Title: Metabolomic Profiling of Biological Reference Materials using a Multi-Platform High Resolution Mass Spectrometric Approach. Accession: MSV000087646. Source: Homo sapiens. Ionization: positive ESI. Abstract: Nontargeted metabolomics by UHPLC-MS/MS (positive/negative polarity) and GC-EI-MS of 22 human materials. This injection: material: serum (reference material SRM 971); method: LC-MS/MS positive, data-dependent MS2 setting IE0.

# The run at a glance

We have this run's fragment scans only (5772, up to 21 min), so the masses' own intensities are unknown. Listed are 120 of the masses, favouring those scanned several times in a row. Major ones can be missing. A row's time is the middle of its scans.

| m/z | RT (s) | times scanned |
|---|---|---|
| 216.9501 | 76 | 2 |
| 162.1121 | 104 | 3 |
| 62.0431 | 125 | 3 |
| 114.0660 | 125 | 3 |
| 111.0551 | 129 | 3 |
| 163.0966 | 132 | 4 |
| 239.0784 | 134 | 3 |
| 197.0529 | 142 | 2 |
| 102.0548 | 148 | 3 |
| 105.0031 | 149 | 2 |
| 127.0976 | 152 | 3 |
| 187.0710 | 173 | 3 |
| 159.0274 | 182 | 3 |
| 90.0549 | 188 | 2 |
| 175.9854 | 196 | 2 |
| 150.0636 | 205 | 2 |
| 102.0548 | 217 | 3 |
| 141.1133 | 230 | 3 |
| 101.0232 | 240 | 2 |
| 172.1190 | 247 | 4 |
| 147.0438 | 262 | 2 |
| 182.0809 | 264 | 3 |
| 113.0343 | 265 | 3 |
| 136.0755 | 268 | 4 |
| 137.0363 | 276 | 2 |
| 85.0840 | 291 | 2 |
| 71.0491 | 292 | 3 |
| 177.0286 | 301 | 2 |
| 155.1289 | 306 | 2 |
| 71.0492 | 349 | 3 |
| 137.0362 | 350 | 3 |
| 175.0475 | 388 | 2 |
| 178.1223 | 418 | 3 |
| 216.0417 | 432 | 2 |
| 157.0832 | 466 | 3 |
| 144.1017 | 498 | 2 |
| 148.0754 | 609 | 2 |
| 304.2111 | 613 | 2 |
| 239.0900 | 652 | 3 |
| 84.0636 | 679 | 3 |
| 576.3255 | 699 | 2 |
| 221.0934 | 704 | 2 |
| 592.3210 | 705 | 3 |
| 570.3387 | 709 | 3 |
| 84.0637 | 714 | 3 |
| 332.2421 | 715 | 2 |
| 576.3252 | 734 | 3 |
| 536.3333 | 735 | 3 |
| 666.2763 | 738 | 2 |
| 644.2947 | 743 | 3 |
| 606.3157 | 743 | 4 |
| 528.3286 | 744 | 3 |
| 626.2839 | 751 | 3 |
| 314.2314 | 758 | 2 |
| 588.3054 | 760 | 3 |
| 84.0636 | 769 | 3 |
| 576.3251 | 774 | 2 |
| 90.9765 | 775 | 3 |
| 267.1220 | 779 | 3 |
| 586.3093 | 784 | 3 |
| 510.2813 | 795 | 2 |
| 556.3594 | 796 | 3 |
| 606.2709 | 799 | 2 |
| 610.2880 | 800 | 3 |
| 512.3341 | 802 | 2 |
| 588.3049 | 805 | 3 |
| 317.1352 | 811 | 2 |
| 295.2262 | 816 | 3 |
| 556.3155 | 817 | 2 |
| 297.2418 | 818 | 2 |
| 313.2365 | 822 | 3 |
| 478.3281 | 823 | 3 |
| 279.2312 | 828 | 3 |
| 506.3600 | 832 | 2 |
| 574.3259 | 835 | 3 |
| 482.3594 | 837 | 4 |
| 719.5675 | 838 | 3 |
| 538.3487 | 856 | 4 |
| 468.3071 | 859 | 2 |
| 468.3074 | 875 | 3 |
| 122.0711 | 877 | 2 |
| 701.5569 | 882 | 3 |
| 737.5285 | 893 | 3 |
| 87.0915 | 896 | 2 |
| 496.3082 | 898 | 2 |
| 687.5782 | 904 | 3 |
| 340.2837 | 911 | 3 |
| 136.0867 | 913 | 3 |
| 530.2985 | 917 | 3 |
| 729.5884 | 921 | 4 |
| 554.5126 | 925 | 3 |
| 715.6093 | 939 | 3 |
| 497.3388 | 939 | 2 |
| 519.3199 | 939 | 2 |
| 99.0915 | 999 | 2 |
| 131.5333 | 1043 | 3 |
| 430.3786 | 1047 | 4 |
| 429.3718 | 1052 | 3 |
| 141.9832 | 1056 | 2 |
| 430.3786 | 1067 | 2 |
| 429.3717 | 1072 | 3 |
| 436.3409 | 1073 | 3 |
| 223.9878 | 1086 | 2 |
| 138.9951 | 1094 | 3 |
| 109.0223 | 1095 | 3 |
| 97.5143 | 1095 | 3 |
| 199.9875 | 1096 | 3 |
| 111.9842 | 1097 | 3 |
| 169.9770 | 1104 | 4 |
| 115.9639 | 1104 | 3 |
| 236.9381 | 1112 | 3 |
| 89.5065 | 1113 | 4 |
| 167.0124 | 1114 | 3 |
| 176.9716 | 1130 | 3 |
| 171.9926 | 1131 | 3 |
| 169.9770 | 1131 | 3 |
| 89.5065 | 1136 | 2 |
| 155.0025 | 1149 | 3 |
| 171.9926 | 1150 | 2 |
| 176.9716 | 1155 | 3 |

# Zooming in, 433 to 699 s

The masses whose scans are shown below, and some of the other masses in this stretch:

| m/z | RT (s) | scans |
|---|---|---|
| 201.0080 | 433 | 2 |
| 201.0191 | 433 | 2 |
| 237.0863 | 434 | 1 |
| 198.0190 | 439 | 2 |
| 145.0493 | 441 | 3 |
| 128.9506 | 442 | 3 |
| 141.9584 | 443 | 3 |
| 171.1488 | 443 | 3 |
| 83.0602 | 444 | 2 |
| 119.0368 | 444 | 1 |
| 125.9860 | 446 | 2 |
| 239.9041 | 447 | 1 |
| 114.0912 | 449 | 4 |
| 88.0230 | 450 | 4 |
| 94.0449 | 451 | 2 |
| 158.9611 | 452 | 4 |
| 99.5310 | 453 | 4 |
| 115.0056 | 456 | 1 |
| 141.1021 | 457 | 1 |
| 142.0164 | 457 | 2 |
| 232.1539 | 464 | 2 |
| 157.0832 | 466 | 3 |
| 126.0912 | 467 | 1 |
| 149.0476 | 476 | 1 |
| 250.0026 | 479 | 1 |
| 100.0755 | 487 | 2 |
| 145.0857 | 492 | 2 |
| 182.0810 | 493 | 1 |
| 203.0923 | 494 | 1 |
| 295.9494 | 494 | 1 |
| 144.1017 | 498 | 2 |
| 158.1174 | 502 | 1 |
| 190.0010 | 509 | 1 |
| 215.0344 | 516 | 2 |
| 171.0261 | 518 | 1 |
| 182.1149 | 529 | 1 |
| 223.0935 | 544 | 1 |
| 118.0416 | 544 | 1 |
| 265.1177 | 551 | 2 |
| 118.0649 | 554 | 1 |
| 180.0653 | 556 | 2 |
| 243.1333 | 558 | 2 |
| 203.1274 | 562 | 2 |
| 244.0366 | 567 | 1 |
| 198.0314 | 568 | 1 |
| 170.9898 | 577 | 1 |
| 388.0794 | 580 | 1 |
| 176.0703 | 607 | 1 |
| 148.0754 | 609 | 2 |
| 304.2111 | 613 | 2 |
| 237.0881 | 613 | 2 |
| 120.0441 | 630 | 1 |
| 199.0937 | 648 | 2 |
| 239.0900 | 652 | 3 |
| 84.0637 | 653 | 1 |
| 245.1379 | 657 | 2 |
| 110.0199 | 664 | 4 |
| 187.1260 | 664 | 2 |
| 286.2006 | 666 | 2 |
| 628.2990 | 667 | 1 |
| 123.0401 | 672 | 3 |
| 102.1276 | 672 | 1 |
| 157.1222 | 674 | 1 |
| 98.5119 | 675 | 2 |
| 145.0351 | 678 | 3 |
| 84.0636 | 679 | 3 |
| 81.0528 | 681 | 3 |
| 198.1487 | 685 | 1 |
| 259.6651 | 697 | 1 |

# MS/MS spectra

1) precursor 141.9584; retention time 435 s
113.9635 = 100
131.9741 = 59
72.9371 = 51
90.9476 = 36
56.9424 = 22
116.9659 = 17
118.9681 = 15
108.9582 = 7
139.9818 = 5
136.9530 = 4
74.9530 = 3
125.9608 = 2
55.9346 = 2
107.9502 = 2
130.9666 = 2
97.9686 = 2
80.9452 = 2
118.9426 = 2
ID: Likely inorganic or metal-containing ion. Confidence 0.80.

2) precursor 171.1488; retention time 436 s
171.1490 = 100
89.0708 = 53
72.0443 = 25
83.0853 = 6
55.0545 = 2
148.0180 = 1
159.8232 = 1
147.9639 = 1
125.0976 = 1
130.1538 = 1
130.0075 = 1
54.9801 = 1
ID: Likely formula C9H18N2O ([M+H]+, ion C9H19N2O+). Confidence 0.90.
Peaks:
171.1490: precursor
89.0708: C3H9N2O+ loss of C6H10
83.0853: C6H11+ loss of C3H8N2O
72.0443: C3H6NO+ loss of C6H13N
Possible structures for C9H18N2O [M+H]+ (probability):
3-Cyclohexyl-1,1-dimethylurea, CN(C)C(=O)NC1CCCCC1: 0.28
other: 0.72

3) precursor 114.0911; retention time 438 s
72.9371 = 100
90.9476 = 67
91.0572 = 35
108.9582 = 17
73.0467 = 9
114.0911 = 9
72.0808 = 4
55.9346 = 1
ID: The ion is C6H12NO+. This ion alone may not settle the call. Some main peaks are unassigned, so the spectrum may be mixed.

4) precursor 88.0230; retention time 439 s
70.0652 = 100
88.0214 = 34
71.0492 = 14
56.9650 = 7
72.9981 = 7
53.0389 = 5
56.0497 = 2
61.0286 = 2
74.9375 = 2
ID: Unknown.

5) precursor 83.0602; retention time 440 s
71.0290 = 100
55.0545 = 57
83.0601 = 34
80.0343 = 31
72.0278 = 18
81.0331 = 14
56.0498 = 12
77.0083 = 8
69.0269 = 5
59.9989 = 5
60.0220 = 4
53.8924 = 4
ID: Likely formula C4H6N2 ([M+H]+, ion C4H7N2+). Some main peaks are unassigned, so the spectrum may be mixed.

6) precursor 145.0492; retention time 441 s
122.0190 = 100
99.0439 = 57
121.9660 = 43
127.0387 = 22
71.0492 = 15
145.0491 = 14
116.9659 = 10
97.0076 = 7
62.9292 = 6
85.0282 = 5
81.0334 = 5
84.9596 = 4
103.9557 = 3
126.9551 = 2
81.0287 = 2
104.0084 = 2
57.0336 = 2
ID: The ion is C6H9O4+. Some main peaks are unassigned, so the spectrum may be mixed.

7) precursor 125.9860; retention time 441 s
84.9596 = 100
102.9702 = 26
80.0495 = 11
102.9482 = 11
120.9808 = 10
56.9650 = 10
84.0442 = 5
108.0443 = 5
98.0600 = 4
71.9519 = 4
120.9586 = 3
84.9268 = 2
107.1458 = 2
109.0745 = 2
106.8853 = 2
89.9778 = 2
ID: Probably not a sample metabolite as such: calcium adduct ion, CaC3H4NO2+. Confidence 0.65.

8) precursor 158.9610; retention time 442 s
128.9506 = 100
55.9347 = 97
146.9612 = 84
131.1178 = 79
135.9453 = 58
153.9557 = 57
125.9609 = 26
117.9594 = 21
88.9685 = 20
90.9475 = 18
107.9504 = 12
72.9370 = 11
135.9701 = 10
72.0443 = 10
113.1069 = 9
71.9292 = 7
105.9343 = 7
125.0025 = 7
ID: Likely inorganic or metal-containing ion. Confidence 0.80.

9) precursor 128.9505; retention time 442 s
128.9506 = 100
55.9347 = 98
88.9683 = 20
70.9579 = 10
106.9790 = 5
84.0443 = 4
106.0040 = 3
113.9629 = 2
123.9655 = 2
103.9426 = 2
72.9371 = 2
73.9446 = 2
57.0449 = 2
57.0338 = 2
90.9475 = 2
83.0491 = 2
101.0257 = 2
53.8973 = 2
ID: Likely inorganic or metal-containing ion. Confidence 0.80.

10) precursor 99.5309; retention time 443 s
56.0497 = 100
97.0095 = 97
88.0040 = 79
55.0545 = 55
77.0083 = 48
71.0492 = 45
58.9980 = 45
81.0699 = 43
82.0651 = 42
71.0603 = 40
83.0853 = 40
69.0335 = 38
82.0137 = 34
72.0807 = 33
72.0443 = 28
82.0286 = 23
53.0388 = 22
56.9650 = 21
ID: No confident match or formula.

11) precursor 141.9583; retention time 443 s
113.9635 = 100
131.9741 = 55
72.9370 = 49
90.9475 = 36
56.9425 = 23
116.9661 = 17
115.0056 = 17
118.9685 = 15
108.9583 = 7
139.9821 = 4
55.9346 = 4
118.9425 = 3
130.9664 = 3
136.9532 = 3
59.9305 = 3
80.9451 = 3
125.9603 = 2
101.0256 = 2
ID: Likely inorganic or metal-containing ion. Confidence 0.80.

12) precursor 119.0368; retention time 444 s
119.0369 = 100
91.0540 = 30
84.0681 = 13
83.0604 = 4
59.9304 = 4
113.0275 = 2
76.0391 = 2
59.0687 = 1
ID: Tentative composition C4H8ClN2+.

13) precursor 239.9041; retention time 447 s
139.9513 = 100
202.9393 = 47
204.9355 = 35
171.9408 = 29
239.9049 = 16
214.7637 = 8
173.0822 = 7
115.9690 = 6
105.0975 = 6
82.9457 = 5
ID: Likely inorganic or metal-containing ion. Confidence 0.80.

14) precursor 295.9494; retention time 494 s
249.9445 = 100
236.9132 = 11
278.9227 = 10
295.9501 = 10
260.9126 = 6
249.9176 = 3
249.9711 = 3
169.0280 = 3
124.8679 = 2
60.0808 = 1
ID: Losses from the precursor: NH3 to 278.9227, CH2O2 to 249.9445.

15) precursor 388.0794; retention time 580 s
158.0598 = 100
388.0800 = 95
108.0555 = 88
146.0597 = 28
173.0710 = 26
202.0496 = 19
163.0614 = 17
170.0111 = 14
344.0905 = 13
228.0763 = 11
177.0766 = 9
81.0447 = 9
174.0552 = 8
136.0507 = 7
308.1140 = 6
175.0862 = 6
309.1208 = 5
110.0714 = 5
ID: Losses from the precursor: CO2 to 344.0905. Small ions: 108.0555 C5H6N3+, 81.0447 C4H5N2+.

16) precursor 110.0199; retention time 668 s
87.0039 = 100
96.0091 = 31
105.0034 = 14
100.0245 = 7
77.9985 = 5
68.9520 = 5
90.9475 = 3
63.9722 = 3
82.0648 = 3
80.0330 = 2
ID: Likely inorganic or metal-containing ion. Confidence 0.92.

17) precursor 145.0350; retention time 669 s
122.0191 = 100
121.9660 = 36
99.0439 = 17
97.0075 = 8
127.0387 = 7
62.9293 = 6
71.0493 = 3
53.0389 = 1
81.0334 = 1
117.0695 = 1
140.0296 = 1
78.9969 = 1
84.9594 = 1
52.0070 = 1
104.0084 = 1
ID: Small ions: 99.0439 C5H7O2+.

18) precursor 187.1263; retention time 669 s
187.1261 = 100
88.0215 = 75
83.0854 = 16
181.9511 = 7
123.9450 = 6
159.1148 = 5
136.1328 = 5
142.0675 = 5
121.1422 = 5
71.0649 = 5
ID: [M+H]+ of C9H18N2S, probably 3-cyclohexyl-1,1-dimethylthiourea, CN(C)C(=S)NC1CCCCC1. Confidence 0.73.
Peaks:
187.1261: precursor
142.0675: C7H12NS+ loss of C2H7N
88.0215: C3H6NS+ loss of C6H13N
83.0854: C6H11+
Possible structures for C9H18N2S [M+H]+ (probability):
3-cyclohexyl-1,1-dimethylthiourea, CN(C)C(=S)NC1CCCCC1: 0.73
other: 0.27

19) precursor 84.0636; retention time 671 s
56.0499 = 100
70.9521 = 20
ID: Likely formula C4H6N2 ([M+H]+, ion C4H7N2+). The selected precursor is its M+1 isotope peak. Confidence 0.91.

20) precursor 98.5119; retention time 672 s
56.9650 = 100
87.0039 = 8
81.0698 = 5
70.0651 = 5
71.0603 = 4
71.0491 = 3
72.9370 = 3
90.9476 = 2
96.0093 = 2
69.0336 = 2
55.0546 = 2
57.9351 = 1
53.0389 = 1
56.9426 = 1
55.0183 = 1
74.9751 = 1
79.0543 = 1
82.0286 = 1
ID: No confident match or formula.

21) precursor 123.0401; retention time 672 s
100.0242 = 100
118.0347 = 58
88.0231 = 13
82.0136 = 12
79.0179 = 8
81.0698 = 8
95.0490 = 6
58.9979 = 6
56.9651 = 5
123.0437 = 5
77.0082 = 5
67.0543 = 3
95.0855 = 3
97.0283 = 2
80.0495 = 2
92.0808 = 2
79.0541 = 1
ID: Probably not a sample metabolite as such: magnesium adduct ion, MgC4H7N2O+. Confidence 0.92.

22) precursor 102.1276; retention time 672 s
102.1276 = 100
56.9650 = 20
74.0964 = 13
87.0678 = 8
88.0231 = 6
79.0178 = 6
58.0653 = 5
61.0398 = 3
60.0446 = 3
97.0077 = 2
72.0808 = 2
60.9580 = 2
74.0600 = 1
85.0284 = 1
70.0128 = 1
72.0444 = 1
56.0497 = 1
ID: Tentative composition C6H16N+.

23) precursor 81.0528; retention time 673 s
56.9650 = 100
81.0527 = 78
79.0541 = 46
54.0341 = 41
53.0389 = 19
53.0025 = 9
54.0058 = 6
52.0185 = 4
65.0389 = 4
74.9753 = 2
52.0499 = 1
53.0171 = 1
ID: No confident match or formula.

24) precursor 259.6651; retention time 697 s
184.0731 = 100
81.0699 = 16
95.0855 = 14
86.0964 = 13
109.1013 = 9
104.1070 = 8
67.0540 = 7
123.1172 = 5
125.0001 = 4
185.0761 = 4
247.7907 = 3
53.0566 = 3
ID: No confident match or formula.

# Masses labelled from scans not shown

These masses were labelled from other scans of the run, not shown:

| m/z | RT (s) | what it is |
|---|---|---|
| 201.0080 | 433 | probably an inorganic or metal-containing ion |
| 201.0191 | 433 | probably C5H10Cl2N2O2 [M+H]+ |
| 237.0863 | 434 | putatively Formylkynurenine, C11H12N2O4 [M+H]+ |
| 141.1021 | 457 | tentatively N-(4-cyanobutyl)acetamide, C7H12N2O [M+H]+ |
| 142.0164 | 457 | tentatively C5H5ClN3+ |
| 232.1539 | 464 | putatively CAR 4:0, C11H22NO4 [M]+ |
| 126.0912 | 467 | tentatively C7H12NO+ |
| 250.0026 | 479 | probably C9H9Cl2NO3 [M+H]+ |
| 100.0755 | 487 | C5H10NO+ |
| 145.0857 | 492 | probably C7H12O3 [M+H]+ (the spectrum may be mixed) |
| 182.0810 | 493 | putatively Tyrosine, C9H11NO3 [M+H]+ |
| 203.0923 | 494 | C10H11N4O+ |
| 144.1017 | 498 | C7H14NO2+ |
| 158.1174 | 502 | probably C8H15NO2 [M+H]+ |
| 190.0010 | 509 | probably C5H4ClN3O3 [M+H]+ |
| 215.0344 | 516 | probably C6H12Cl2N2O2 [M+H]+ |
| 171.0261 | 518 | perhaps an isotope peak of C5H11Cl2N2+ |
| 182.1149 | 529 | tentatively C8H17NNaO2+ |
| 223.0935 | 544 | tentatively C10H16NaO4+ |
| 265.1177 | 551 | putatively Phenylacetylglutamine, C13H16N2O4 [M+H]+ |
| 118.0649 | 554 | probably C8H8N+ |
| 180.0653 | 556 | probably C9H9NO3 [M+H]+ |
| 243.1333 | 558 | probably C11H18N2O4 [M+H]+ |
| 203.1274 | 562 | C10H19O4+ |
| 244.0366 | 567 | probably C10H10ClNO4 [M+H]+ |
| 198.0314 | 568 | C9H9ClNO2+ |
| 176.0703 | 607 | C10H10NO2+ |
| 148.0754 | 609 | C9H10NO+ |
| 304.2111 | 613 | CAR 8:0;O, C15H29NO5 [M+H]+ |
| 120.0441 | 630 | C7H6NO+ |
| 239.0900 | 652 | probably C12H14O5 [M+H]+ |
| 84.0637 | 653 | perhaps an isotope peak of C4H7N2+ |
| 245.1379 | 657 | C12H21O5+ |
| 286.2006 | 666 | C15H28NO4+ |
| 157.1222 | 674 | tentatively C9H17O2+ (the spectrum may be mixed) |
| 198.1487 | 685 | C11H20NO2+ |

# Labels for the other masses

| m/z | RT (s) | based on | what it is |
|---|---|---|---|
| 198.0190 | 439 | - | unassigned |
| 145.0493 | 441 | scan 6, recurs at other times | probably C6H9O4+ (the spectrum may be mixed) (perhaps background, or a peak's tail) |
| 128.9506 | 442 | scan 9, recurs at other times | probably an inorganic or metal-containing ion (perhaps background, or a peak's tail) |
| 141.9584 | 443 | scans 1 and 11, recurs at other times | probably an inorganic or metal-containing ion (perhaps background, or a peak's tail) |
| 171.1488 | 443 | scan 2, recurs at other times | probably C9H18N2O [M+H]+ (perhaps background, or a peak's tail) |
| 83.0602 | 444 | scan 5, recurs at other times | probably C4H6N2 [M+H]+ (the spectrum may be mixed) (perhaps background, or a peak's tail) |
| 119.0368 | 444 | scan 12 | tentatively C4H8ClN2+ |
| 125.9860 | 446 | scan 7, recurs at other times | probably a calcium adduct ion (perhaps background, or a peak's tail) |
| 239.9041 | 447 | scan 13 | probably an inorganic or metal-containing ion |
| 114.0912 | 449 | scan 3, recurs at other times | probably C6H12NO+ (the spectrum may be mixed) (perhaps background, or a peak's tail) |
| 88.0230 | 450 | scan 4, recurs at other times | unassigned (perhaps background, or a peak's tail) |
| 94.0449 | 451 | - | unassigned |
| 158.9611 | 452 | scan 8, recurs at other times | probably an inorganic or metal-containing ion (perhaps background, or a peak's tail) |
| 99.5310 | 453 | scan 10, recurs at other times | unassigned (perhaps background, or a peak's tail) |
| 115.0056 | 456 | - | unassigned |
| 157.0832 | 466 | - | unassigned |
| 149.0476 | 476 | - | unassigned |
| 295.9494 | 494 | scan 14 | unassigned |
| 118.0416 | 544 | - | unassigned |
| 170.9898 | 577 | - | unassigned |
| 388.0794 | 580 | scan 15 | unassigned |
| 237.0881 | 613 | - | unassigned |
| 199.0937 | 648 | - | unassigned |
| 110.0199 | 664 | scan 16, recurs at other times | probably an inorganic or metal-containing ion (perhaps background, or a peak's tail) |
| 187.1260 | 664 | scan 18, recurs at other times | likely 3-cyclohexyl-1,1-dimethylthiourea, C9H18N2S [M+H]+ (perhaps background, or a peak's tail) |
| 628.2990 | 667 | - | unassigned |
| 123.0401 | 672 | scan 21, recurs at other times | probably a magnesium adduct ion (perhaps background, or a peak's tail) |
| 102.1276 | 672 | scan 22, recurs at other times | tentatively C6H16N+ (perhaps background, or a peak's tail) |
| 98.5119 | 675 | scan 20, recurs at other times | unassigned (perhaps background, or a peak's tail) |
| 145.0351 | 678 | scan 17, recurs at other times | unassigned (perhaps background, or a peak's tail) |
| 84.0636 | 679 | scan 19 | perhaps an isotope peak of C4H7N2+ |
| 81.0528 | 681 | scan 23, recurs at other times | unassigned (perhaps background, or a peak's tail) |
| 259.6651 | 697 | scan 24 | unassigned |